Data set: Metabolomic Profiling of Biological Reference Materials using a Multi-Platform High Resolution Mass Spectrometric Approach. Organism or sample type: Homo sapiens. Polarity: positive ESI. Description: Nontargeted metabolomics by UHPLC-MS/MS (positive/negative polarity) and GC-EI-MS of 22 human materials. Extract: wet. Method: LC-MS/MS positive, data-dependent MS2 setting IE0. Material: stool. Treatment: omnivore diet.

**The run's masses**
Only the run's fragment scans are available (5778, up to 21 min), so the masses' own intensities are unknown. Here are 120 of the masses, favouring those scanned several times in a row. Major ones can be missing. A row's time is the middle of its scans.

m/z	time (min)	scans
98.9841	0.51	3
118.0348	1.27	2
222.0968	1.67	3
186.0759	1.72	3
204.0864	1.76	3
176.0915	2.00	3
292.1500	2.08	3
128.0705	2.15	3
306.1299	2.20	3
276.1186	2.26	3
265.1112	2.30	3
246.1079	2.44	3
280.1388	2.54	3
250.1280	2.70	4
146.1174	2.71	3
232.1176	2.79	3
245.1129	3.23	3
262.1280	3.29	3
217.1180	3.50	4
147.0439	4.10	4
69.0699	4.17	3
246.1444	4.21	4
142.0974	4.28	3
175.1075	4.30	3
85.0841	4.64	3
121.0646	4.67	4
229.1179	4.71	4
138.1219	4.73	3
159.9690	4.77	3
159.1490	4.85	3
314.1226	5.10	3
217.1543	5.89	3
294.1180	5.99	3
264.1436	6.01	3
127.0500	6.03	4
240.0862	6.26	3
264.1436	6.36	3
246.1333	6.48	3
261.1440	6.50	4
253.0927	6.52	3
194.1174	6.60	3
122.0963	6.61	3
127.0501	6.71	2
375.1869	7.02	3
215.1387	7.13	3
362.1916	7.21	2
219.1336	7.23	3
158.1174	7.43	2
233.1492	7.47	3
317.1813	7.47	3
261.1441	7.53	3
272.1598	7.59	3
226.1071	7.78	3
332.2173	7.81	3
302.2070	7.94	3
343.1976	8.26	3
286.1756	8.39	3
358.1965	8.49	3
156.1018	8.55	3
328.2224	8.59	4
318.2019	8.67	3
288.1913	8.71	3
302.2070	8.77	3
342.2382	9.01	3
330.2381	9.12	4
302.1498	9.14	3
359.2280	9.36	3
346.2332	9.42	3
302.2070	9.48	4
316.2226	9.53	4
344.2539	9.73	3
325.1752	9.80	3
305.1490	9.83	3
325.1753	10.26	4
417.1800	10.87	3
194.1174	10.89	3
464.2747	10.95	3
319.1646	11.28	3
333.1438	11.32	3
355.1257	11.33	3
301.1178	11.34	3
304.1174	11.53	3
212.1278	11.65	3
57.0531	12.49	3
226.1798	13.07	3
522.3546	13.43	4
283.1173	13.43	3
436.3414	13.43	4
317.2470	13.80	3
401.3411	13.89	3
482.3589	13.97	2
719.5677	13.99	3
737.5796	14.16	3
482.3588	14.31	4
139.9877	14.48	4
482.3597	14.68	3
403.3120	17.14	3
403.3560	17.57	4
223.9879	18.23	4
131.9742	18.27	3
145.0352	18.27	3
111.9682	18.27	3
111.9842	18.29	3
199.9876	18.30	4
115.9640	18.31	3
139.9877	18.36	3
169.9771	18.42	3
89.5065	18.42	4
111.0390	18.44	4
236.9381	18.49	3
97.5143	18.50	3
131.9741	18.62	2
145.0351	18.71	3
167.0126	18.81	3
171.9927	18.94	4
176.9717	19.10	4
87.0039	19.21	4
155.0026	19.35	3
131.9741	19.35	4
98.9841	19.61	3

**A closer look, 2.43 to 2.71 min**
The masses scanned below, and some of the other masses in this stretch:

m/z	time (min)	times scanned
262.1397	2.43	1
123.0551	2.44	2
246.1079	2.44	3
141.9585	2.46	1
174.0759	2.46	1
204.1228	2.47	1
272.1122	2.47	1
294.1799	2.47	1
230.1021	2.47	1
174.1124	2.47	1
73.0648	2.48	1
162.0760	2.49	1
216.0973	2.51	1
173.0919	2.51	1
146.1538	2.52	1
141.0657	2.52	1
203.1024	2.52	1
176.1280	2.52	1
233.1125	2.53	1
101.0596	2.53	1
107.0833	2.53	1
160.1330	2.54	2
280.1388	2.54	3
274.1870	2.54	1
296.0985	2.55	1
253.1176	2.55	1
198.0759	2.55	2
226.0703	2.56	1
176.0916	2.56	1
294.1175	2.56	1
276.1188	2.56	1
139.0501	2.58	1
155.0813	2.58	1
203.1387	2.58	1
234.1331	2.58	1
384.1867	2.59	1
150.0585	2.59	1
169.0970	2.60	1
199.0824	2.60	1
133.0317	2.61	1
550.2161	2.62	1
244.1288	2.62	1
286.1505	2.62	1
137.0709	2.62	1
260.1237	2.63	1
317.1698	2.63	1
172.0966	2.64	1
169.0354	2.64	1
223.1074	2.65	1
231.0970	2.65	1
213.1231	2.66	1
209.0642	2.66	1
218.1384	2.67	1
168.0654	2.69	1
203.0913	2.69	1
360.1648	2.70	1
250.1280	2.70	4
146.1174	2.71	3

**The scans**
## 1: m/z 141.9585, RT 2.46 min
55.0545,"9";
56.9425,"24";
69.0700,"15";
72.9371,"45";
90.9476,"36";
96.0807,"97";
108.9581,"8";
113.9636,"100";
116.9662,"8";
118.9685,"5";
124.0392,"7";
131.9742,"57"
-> Likely inorganic or metal-containing ion. (p = 0.80)

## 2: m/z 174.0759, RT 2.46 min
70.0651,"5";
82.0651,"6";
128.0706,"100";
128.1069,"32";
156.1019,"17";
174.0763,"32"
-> C7H12NO4+; most likely C7H11NO4 as [M+H]+. No structure assigned. (p = 0.85).
Peak assignments:
- m/z 70.0651 C4H8N+
- m/z 82.0651 C5H8N+ loss of C2H4O4
- m/z 128.0706 C6H10NO2+ loss of CH2O2
- m/z 174.0763 C7H12NO4+ precursor

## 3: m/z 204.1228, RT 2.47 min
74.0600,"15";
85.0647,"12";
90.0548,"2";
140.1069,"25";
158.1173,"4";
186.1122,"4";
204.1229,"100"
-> The ion is C9H18NO4+. (p = 1.00). Likely class: Carboxylic acids and derivatives.
Peak assignments:
- m/z 74.0600 C3H8NO+
- m/z 85.0647 C5H9O+
- m/z 90.0548 C3H8NO2+
- m/z 140.1069 C8H14NO+ loss of CH2O2 + H2O
- m/z 158.1173 C8H16NO2+ loss of CH2O2
- m/z 186.1122 C9H16NO3+ loss of H2O
- m/z 204.1229 C9H18NO4+ precursor

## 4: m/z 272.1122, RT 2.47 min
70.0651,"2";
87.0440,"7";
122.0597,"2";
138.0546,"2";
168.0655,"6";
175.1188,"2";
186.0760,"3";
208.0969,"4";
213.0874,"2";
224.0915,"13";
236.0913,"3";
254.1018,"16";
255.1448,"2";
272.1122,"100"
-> Ion formula probably C12H18NO6+. (p = 0.71).
Peak assignments:
- m/z 70.0651 C4H8N+
- m/z 87.0440 C4H7O2+
- m/z 122.0597 C7H8NO+
- m/z 138.0546 C7H8NO2+
- m/z 168.0655 C8H10NO3+
- m/z 186.0760 C8H12NO4+ loss of C4H6O2
- m/z 208.0969 C11H14NO3+ loss of CH2O2 + H2O
- m/z 224.0915 C11H14NO4+ loss of CH4O2
- m/z 236.0913 C12H14NO4+ loss of 2 H2O
- m/z 254.1018 C12H16NO5+ loss of H2O
- m/z 272.1122 C12H18NO6+ precursor

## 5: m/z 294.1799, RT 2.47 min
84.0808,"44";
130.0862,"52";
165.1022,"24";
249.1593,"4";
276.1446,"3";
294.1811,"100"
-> The ion is C15H24N3O3+. (p = 0.94). Likely class: Carboxylic acids and derivatives.
Peak assignments:
- m/z 84.0808 C5H10N+
- m/z 130.0862 C6H12NO2+
- m/z 165.1022 C9H13N2O+
- m/z 249.1593 C14H21N2O2+ loss of CH3NO
- m/z 294.1811 C15H24N3O3+ precursor

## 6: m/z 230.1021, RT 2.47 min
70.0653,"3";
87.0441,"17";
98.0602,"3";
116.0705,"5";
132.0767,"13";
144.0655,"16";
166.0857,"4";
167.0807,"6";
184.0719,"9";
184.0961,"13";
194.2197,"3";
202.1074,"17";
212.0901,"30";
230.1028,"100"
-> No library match. No confident formula. Mass differences fit CO to 202.1074, CH2O2 to 184.0961, CH2O2 + H2O to 166.0857. Fragments with one fitting formula: 144.0655 C6H10NO3+, 116.0705 C5H10NO2+, 98.0602 C5H8NO+, 87.0441 C4H7O2+, 70.0653 C4H8N+.

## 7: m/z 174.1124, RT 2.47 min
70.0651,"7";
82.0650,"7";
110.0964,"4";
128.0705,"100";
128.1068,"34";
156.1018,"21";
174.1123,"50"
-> C8H16NO3+; most likely C8H15NO3 as [M+H]+. No structure assigned. (p = 0.97). Likely class: Carboxylic acids and derivatives.
Peak assignments:
- m/z 70.0651 C4H8N+
- m/z 82.0650 C5H8N+ loss of C3H8O3
- m/z 110.0964 C7H12N+ loss of CH2O2 + H2O
- m/z 128.0705 C6H10NO2+ loss of C2H6O
- m/z 128.1068 C7H14NO+ loss of CH2O2
- m/z 156.1018 C8H14NO2+ loss of H2O
- m/z 174.1123 C8H16NO3+ precursor
Possible structures for C8H15NO3 [M+H]+ (probability):
- 0.35 1-(3-hydroxypropyl)pyrrolidine-2-carboxylic acid, O=C(O)C1CCCN1CCCO
- 0.04 1-(1-hydroxypropan-2-yl)pyrrolidine-2-carboxylic acid, CC(CO)N1CCCC1C(=O)O
- 0.61 something else

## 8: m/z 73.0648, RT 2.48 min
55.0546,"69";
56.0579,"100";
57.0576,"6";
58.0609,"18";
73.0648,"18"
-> C4H9O+; most likely C4H8O as [M+H]+. No structure assigned.

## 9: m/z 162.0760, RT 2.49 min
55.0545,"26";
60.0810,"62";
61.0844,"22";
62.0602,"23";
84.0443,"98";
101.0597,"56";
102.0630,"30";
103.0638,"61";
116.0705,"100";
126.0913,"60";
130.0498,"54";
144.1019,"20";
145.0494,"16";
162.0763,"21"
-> Tentatively Glutamic acid gamma methyl ester, COC(=O)CCC(N)C(=O)O (C6H11NO4, [M+H]+). (p = 0.58). Likely class: Carboxylic acids and derivatives.
Peak assignments:
- m/z 55.0545 C4H7+
- m/z 60.0810 C3H10N+
- m/z 62.0602 C2H8NO+
- m/z 84.0443 C4H6NO+ loss of C2H6O3
- m/z 101.0597 C5H9O2+ loss of CH3NO2
- m/z 116.0705 C5H10NO2+ loss of CH2O2
- m/z 130.0498 C5H8NO3+ loss of CH4O
- m/z 145.0494 C6H9O4+ loss of NH3
- m/z 162.0763 C6H12NO4+ precursor
Possible structures for C6H11NO4 [M+H]+ (probability):
- 0.58 Glutamic acid gamma methyl ester, COC(=O)CCC(N)C(=O)O
- 0.05 3-aminoadipic acid, NC(CCC(=O)O)CC(=O)O
- 0.37 something else

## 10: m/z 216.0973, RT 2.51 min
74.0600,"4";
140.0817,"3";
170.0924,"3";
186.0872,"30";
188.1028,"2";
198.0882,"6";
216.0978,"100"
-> The ion is C8H14N3O4+. (p = 0.93).
Peak assignments:
- m/z 74.0600 C3H8NO+
- m/z 140.0817 C6H10N3O+ loss of C2H4O3
- m/z 170.0924 C7H12N3O2+ loss of CH2O2
- m/z 186.0872 C7H12N3O3+ loss of CH2O
- m/z 188.1028 C7H14N3O3+ loss of CO
- m/z 216.0978 C8H14N3O4+ precursor

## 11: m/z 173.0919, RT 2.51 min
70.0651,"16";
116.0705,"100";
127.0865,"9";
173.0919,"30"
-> [M+H]+ of C7H12N2O3: Glycyl-L-proline, NCC(=O)N1CCCC1C(=O)O, or an isomer much like it. (p = 0.90).
Peak assignments:
- m/z 70.0651 C4H8N+
- m/z 116.0705 C5H10NO2+ loss of C2H3NO
- m/z 127.0865 C6H11N2O+ loss of CH2O2
- m/z 173.0919 C7H13N2O3+ precursor

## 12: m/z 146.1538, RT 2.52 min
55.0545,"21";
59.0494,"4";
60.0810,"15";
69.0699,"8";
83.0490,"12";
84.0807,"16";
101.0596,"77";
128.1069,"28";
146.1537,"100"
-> The ion is C8H20NO+.

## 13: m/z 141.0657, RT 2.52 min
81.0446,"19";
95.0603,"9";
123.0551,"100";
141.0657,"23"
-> Tentatively imidazole propionate, O=C(O)CCc1c[nH]cn1 (C6H8N2O2, [M+H]+). (p = 0.53). Likely class: Azoles.
Peak assignments:
- m/z 81.0446 C4H5N2+ loss of C2H4O2
- m/z 95.0603 C5H7N2+ loss of CH2O2
- m/z 123.0551 C6H7N2O+ loss of H2O
- m/z 141.0657 C6H9N2O2+ precursor
Possible structures for C6H8N2O2 [M+H]+ (probability):
- 0.53 imidazole propionate, O=C(O)CCc1c[nH]cn1
- 0.05 2-(1,2-dihydropyrazin-2-yl)acetic acid, O=C(O)CC1C=NC=CN1
- 0.42 something else

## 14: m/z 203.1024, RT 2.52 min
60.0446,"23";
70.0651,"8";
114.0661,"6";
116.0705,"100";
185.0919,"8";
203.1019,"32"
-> Likely Ser-Pro, NC(CO)C(=O)N1CCCC1C(=O)O or a close isomer (C8H14N2O4, [M+H]+). (p = 0.74). Likely class: Carboxylic acids and derivatives.
Peak assignments:
- m/z 60.0446 C2H6NO+
- m/z 70.0651 C4H8N+
- m/z 116.0705 C5H10NO2+ loss of C3H5NO2
- m/z 185.0919 C8H13N2O3+ loss of H2O
- m/z 203.1019 C8H15N2O4+ precursor

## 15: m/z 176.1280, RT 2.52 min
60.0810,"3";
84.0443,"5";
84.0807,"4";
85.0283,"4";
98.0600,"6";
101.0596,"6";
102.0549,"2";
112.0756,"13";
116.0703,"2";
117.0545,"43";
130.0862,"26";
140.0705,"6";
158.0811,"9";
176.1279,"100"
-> The ion is C8H18NO3+. (p = 1.00).
Peak assignments:
- m/z 60.0810 C3H10N+
- m/z 84.0443 C4H6NO+
- m/z 84.0807 C5H10N+ loss of C3H8O3
- m/z 85.0283 C4H5O2+
- m/z 98.0600 C5H8NO+
- m/z 101.0596 C5H9O2+ loss of C3H9NO
- m/z 102.0549 C4H8NO2+ loss of C4H10O
- m/z 112.0756 C6H10NO+
- m/z 116.0703 C5H10NO2+ loss of C3H8O
- m/z 117.0545 C5H9O3+ loss of C3H9N
- m/z 130.0862 C6H12NO2+ loss of C2H6O
- m/z 176.1279 C8H18NO3+ precursor
Possible structures for C8H18NO3 [M]+ (probability):
- 0.10 (3-acetyloxy-2-hydroxypropyl)-trimethylazanium, CC(=O)OCC(O)C[N+](C)(C)C
- 0.05 [(2R)-2-hydroxy-4-methoxy-4-oxobutyl]-trimethylazanium, COC(=O)CC(O)C[N+](C)(C)C
- 0.04 (2-acetyloxy-2-methoxyethyl)-trimethylazanium, COC(C[N+](C)(C)C)OC(C)=O
- 0.04 CC(=O)OC(CO)C[N+](C)(C)C (in silico)
- 0.77 something else

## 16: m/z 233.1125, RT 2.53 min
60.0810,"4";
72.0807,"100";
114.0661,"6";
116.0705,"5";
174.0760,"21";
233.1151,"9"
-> [M+H]+ of C9H16N2O5; a weak lead is H-val-asp-oh, CC(C)C(N)C(=O)NC(CC(=O)O)C(=O)O or something close to it. (p = 0.70). Likely class: Carboxylic acids and derivatives.
Peak assignments:
- m/z 60.0810 C3H10N+
- m/z 72.0807 C4H10N+
- m/z 116.0705 C5H10NO2+
- m/z 174.0760 C7H12NO4+ loss of C2H5NO
- m/z 233.1151 C9H17N2O5+ precursor

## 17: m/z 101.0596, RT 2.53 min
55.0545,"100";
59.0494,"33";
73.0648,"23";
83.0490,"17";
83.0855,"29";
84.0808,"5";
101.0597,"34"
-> The ion is C5H9O2+. May be an in-source fragment. (p = 1.00).
Peak assignments:
- m/z 55.0545 C4H7+ loss of CH2O2
- m/z 59.0494 C3H7O+ loss of C2H2O
- m/z 73.0648 C4H9O+ loss of CO
- m/z 83.0490 C5H7O+ loss of H2O
- m/z 101.0597 C5H9O2+ precursor

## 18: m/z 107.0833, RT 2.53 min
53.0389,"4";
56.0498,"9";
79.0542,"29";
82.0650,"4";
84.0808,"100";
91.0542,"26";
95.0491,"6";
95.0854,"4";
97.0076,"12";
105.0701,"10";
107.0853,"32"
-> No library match. No confident formula.

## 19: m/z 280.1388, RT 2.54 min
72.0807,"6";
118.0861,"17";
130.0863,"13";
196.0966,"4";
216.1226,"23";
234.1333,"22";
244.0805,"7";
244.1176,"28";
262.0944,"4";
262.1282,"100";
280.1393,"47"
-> C11H22NO7+; most likely C11H21NO7 as [M+H]+. No structure assigned. (p = 0.97). Likely class: Carboxylic acids and derivatives.
Peak assignments:
- m/z 72.0807 C4H10N+
- m/z 118.0861 C5H12NO2+
- m/z 130.0863 C6H12NO2+
- m/z 196.0966 C10H14NO3+
- m/z 216.1226 C10H18NO4+ loss of CH2O2 + H2O
- m/z 234.1333 C10H20NO5+ loss of CH2O2
- m/z 244.1176 C11H18NO5+ loss of 2 H2O
- m/z 262.1282 C11H20NO6+ loss of H2O
- m/z 280.1393 C11H22NO7+ precursor
Possible structures for C11H21NO7 [M+H]+ (probability):
- 0.15 N-(1-Deoxy-1-fructosyl)valine, CC(C)C(NCC1(O)OC(CO)C(O)C1O)C(=O)O
- 0.08 CC(C)C(NCC(=O)C(O)C(O)C(O)CO)C(=O)O
- 0.07 N-(1-deoxy-fructopyranos-1-yl)-valine betaine, CC(C)C(NCC1(O)OCC(O)C(O)C1O)C(=O)O
- 0.70 something else

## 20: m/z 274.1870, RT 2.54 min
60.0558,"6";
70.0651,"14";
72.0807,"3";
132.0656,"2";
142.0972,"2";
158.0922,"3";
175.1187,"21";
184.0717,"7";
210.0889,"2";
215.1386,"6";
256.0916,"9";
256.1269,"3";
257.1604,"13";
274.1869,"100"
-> Formula only (level 4): C11H23N5O3, [M+H]+.
Peak assignments:
- m/z 70.0651 C4H8N+
- m/z 72.0807 C4H10N+
- m/z 132.0656 C5H10NO3+
- m/z 142.0972 C6H12N3O+
- m/z 158.0922 C6H12N3O2+
- m/z 175.1187 C6H15N4O2+ loss of C5H9NO
- m/z 215.1386 C10H19N2O3+ loss of CH5N3
- m/z 257.1604 C11H21N4O3+ loss of NH3
- m/z 274.1869 C11H24N5O3+ precursor

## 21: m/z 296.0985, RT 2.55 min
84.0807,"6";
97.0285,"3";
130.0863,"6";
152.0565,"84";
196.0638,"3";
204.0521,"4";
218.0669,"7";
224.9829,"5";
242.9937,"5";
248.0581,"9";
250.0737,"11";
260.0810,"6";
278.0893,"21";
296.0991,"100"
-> C11H14N5O5+; most likely C11H13N5O5 as [M+H]+. No structure assigned. (p = 0.81).
Peak assignments:
- m/z 84.0807 C5H10N+
- m/z 97.0285 C5H5O2+
- m/z 152.0565 C5H6N5O+
- m/z 204.0521 C8H6N5O2+ loss of C3H8O3
- m/z 218.0669 C9H8N5O2+ loss of C2H6O3
- m/z 296.0991 C11H14N5O5+ precursor

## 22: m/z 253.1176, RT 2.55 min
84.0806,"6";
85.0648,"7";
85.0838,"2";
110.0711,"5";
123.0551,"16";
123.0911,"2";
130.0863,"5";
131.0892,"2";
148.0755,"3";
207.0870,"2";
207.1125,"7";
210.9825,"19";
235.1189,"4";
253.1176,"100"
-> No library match. No confident formula. Mass differences fit CH2O2 to 207.1125. Fragments with one fitting formula: 130.0863 C6H12NO2+, 123.0911 C7H11N2+, 123.0551 C6H7N2O+, 110.0711 C5H8N3+, 85.0648 C5H9O+, 84.0806 C5H10N+. Possible markers: 110.0711 (histidine immonium), 84.0806 (lysine or pipecolate immonium).

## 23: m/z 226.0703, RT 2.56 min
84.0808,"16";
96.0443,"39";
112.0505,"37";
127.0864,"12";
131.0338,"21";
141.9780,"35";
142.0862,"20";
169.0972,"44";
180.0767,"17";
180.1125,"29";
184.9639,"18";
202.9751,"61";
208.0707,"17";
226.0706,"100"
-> The ion is C10H12NO5+. This scan alone may not settle the call.

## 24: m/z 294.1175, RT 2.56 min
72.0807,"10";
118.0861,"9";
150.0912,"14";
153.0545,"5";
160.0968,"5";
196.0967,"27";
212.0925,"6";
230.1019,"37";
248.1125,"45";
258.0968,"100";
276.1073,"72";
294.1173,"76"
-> C11H20NO8+; most likely C11H19NO8 as [M+H]+. No structure assigned. (p = 0.98). Likely class: Carboxylic acids and derivatives.
Peak assignments:
- m/z 72.0807 C4H10N+
- m/z 118.0861 C5H12NO2+
- m/z 150.0912 C9H12NO+
- m/z 153.0545 C8H9O3+
- m/z 160.0968 C7H14NO3+
- m/z 196.0967 C10H14NO3+
- m/z 212.0925 C10H14NO4+
- m/z 230.1019 C10H16NO5+ loss of CH2O2 + H2O
- m/z 248.1125 C10H18NO6+ loss of CH2O2
- m/z 258.0968 C11H16NO6+ loss of 2 H2O
- m/z 276.1073 C11H18NO7+ loss of H2O
- m/z 294.1173 C11H20NO8+ precursor
Possible structures for C11H19NO8 [M+H]+ (probability):
- 0.22 CC(C)C(NC(=O)C1OC(O)C(O)C(O)C1O)C(=O)O (in silico)
- 0.78 something else

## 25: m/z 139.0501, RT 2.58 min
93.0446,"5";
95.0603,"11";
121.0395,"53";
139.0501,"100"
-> Likely Urocanic acid, O=C(O)C=Cc1cnc[nH]1 (C6H6N2O2, [M+H]+). (p = 0.81). Likely class: Azoles.
Peak assignments:
- m/z 93.0446 C5H5N2+ loss of CH2O2
- m/z 95.0603 C5H7N2+ loss of CO2
- m/z 121.0395 C6H5N2O+ loss of H2O
- m/z 139.0501 C6H7N2O2+ precursor
Possible structures for C6H6N2O2 [M+H]+ (probability):
- 0.81 Urocanic acid, O=C(O)C=Cc1cnc[nH]1
- 0.19 something else

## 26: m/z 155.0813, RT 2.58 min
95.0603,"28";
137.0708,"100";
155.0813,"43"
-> C7H11N2O2+; most likely C7H10N2O2 as [M+H]+. No structure assigned. (p = 0.98).
Peak assignments:
- m/z 95.0603 C5H7N2+ loss of C2H4O2
- m/z 137.0708 C7H9N2O+ loss of H2O
- m/z 155.0813 C7H11N2O2+ precursor

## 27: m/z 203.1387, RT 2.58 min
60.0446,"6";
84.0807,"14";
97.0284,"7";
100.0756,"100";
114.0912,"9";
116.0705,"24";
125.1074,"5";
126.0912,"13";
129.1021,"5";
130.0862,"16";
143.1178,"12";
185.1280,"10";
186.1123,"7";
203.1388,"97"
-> The ion is C9H19N2O3+. (p = 0.99).
Peak assignments:
- m/z 60.0446 C2H6NO+
- m/z 84.0807 C5H10N+
- m/z 97.0284 C5H5O2+
- m/z 100.0756 C5H10NO+
- m/z 114.0912 C6H12NO+ loss of C3H7NO2
- m/z 116.0705 C5H10NO2+ loss of C4H9NO
- m/z 125.1074 C7H13N2+ loss of C2H6O3
- m/z 126.0912 C7H12NO+ loss of C2H7NO2
- m/z 129.1021 C6H13N2O+ loss of C3H6O2
- m/z 130.0862 C6H12NO2+ loss of C3H7NO
- m/z 143.1178 C7H15N2O+ loss of C2H4O2
- m/z 185.1280 C9H17N2O2+ loss of H2O
- m/z 186.1123 C9H16NO3+ loss of NH3
- m/z 203.1388 C9H19N2O3+ precursor

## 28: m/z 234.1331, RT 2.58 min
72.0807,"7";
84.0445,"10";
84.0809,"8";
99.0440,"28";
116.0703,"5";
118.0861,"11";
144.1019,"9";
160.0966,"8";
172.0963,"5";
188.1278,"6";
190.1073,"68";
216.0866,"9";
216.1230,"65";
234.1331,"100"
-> The ion is C10H20NO5+. (p = 1.00).
Peak assignments:
- m/z 72.0807 C4H10N+
- m/z 84.0445 C4H6NO+
- m/z 84.0809 C5H10N+
- m/z 99.0440 C5H7O2+
- m/z 116.0703 C5H10NO2+
- m/z 118.0861 C5H12NO2+
- m/z 144.1019 C7H14NO2+ loss of C3H6O3
- m/z 160.0966 C7H14NO3+ loss of C3H6O2
- m/z 172.0963 C8H14NO3+ loss of C2H6O2
- m/z 188.1278 C9H18NO3+ loss of CH2O2
- m/z 190.1073 C8H16NO4+ loss of C2H4O
- m/z 216.1230 C10H18NO4+ loss of H2O
- m/z 234.1331 C10H20NO5+ precursor

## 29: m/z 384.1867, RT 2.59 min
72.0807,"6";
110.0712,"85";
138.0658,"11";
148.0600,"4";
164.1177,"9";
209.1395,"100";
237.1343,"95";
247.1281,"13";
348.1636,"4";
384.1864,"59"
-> [M+H]+ of C16H25N5O6; a weak lead is CC(C)C(NC(=O)C(N)Cc1cnc[nH]1)C(=O)NC(CCC(=O)O)C(=O)O or something close to it. (p = 0.52).
Peak assignments:
- m/z 72.0807 C4H10N+
- m/z 110.0712 C5H8N3+
- m/z 138.0658 C6H8N3O+
- m/z 148.0600 C5H10NO4+
- m/z 164.1177 C9H14N3+
- m/z 209.1395 C10H17N4O+
- m/z 237.1343 C11H17N4O2+
- m/z 247.1281 C10H19N2O5+
- m/z 384.1864 C16H26N5O6+ precursor
Possible structures for C16H25N5O6 [M+H]+ (probability):
- 0.41 CC(C)C(NC(=O)C(N)Cc1cnc[nH]1)C(=O)NC(CCC(=O)O)C(=O)O
- 0.59 something else

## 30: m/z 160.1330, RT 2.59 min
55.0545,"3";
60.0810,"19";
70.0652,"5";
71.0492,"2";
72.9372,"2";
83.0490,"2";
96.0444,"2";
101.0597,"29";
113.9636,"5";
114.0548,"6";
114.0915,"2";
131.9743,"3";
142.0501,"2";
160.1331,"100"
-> The ion is C8H18NO2+. (p = 1.00).
Peak assignments:
- m/z 55.0545 C4H7+
- m/z 60.0810 C3H10N+
- m/z 70.0652 C4H8N+ loss of C4H10O2
- m/z 71.0492 C4H7O+ loss of C4H11NO
- m/z 83.0490 C5H7O+
- m/z 101.0597 C5H9O2+ loss of C3H9N
- m/z 114.0915 C6H12NO+ loss of C2H6O
- m/z 160.1331 C8H18NO2+ precursor

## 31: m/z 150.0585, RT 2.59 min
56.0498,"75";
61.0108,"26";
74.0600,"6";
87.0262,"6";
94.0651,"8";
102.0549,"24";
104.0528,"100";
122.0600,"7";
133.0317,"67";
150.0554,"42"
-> C5H11NO2S, seen as [M+H]+. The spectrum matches Methionine, CSCCC(N)C(=O)O (MSI level 2). Class: Carboxylic acids and derivatives.
Peak assignments:
- m/z 56.0498 C3H6N+ loss of C2H6O2S
- m/z 61.0108 C2H5S+ loss of C3H7NO2
- m/z 74.0600 C3H8NO+ loss of C2H4OS
- m/z 87.0262 C4H7S+ loss of CH5NO2
- m/z 102.0549 C4H8NO2+ loss of CH4S
- m/z 104.0528 C4H10NS+ loss of CH2O2
- m/z 133.0317 C5H9O2S+ loss of NH3

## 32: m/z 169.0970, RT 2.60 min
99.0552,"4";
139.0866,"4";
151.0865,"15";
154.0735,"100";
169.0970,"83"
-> The ion is C8H13N2O2+. (p = 1.00).
Peak assignments:
- m/z 99.0552 C4H7N2O+ loss of C4H6O
- m/z 139.0866 C7H11N2O+ loss of CH2O
- m/z 151.0865 C8H11N2O+ loss of H2O
- m/z 154.0735 C7H10N2O2+•
- m/z 169.0970 C8H13N2O2+ precursor

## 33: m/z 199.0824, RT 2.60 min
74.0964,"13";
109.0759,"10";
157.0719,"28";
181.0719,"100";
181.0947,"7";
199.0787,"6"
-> C7H11N4O3+; most likely C7H10N4O3 as [M+H]+. No structure assigned. (p = 0.98). Likely class: Organonitrogen compounds.
Peak assignments:
- m/z 109.0759 C6H9N2+ loss of CH2N2O3
- m/z 157.0719 C5H9N4O2+ loss of C2H2O
- m/z 181.0719 C7H9N4O2+ loss of H2O

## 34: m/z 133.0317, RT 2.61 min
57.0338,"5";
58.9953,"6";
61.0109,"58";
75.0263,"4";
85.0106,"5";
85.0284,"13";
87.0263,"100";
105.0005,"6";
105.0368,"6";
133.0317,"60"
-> Comes out with scan 31, and the two masses fit one molecule, C5H11NO2S, as [M+H]+ there and [M+H-NH3]+ here. The ion is then C5H9O2S+.
Peak assignments:
- m/z 57.0338 C3H5O+ loss of C2H4OS
- m/z 58.9953 C2H3S+ loss of C3H6O2
- m/z 61.0109 C2H5S+ loss of C3H4O2
- m/z 75.0263 C3H7S+ loss of C2H2O2
- m/z 85.0106 C4H5S+ loss of CH4O2
- m/z 85.0284 C4H5O2+ loss of CH4S
- m/z 87.0263 C4H7S+ loss of CH2O2
- m/z 105.0005 C3H5O2S+ loss of C2H4
- m/z 105.0368 C4H9OS+ loss of CO
- m/z 133.0317 C5H9O2S+ precursor

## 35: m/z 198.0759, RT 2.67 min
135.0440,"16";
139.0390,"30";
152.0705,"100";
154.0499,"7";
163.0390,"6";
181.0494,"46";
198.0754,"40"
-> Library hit: dopa; C9H11NO4; [M+H]+; NC(Cc1ccc(O)c(O)c1)C(=O)O.
Peak assignments:
- m/z 135.0440 C8H7O2+ loss of CH5NO2
- m/z 139.0390 C7H7O3+ loss of C2H5NO
- m/z 152.0705 C8H10NO2+ loss of CH2O2
- m/z 154.0499 C7H8NO3+ loss of C2H4O
- m/z 163.0390 C9H7O3+ loss of H2O + NH3
- m/z 181.0494 C9H9O4+ loss of NH3
- m/z 198.0754 C9H12NO4+ precursor

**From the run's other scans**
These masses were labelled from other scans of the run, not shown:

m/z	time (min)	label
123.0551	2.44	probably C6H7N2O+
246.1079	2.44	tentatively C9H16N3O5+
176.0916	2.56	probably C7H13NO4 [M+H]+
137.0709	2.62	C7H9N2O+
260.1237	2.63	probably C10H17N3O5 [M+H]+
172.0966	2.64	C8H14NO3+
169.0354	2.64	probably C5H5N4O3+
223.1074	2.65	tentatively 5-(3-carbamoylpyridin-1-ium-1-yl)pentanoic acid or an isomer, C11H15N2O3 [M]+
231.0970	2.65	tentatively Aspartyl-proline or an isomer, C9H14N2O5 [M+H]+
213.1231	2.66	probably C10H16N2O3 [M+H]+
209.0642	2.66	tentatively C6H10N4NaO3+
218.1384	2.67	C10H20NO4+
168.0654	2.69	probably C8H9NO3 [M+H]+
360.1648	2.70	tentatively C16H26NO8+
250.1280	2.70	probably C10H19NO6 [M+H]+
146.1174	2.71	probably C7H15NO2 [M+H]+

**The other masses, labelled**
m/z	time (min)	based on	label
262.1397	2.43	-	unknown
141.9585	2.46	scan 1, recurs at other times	probably an inorganic or metal-containing ion (perhaps background, or a peak's tail)
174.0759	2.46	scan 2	probably C7H11NO4 [M+H]+
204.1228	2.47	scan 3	C9H18NO4+
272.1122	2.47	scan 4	tentatively C12H18NO6+
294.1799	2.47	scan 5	C15H24N3O3+
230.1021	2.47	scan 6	unknown
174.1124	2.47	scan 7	probably C8H15NO3 [M+H]+
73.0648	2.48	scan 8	probably C4H8O [M+H]+
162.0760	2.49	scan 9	tentatively Glutamic acid gamma methyl ester, C6H11NO4 [M+H]+
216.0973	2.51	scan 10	C8H14N3O4+
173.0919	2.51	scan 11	Glycyl-L-proline or an isomer, C7H12N2O3 [M+H]+
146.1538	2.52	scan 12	probably C8H20NO+
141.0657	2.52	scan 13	tentatively imidazole propionate, C6H8N2O2 [M+H]+
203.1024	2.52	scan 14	likely Ser-Pro or an isomer, C8H14N2O4 [M+H]+
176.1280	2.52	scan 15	C8H18NO3+
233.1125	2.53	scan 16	tentatively H-val-asp-oh or an isomer, C9H16N2O5 [M+H]+
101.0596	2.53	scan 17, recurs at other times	C5H9O2+ (perhaps background, or a peak's tail)
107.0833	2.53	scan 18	unknown
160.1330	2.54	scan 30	C8H18NO2+
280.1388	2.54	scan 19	probably C11H21NO7 [M+H]+
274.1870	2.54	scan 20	probably C11H23N5O3 [M+H]+
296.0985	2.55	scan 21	probably C11H13N5O5 [M+H]+
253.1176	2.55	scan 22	unknown
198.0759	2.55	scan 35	putatively dopa, C9H11NO4 [M+H]+
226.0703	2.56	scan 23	probably C10H12NO5+
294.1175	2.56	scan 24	probably C11H19NO8 [M+H]+
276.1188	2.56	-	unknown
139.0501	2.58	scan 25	likely Urocanic acid, C6H6N2O2 [M+H]+
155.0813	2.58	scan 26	probably C7H10N2O2 [M+H]+
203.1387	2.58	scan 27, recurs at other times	C9H19N2O3+ (perhaps background, or a peak's tail)
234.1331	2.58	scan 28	C10H20NO5+
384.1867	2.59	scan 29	tentatively CC(C)C(NC(=O)C(N)Cc1cnc[nH]1)C(=O)NC(CCC(=O)O)C(=O)O or an isomer, C16H25N5O6 [M+H]+
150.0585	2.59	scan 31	putatively Methionine, C5H11NO2S [M+H]+
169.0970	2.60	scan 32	C8H13N2O2+
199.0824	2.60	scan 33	probably C7H10N4O3 [M+H]+
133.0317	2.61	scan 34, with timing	probably [M+H-NH3]+ of the molecule that gives 150.0585 (putatively Methionine)
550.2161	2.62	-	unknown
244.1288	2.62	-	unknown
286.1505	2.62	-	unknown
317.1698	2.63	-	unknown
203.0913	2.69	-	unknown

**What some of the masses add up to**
- At 2.59 min, 2 masses probably come from one molecule, putatively Methionine (C5H11NO2S): 150.0585 [M+H]+ and 133.0317 [M+H-NH3]+.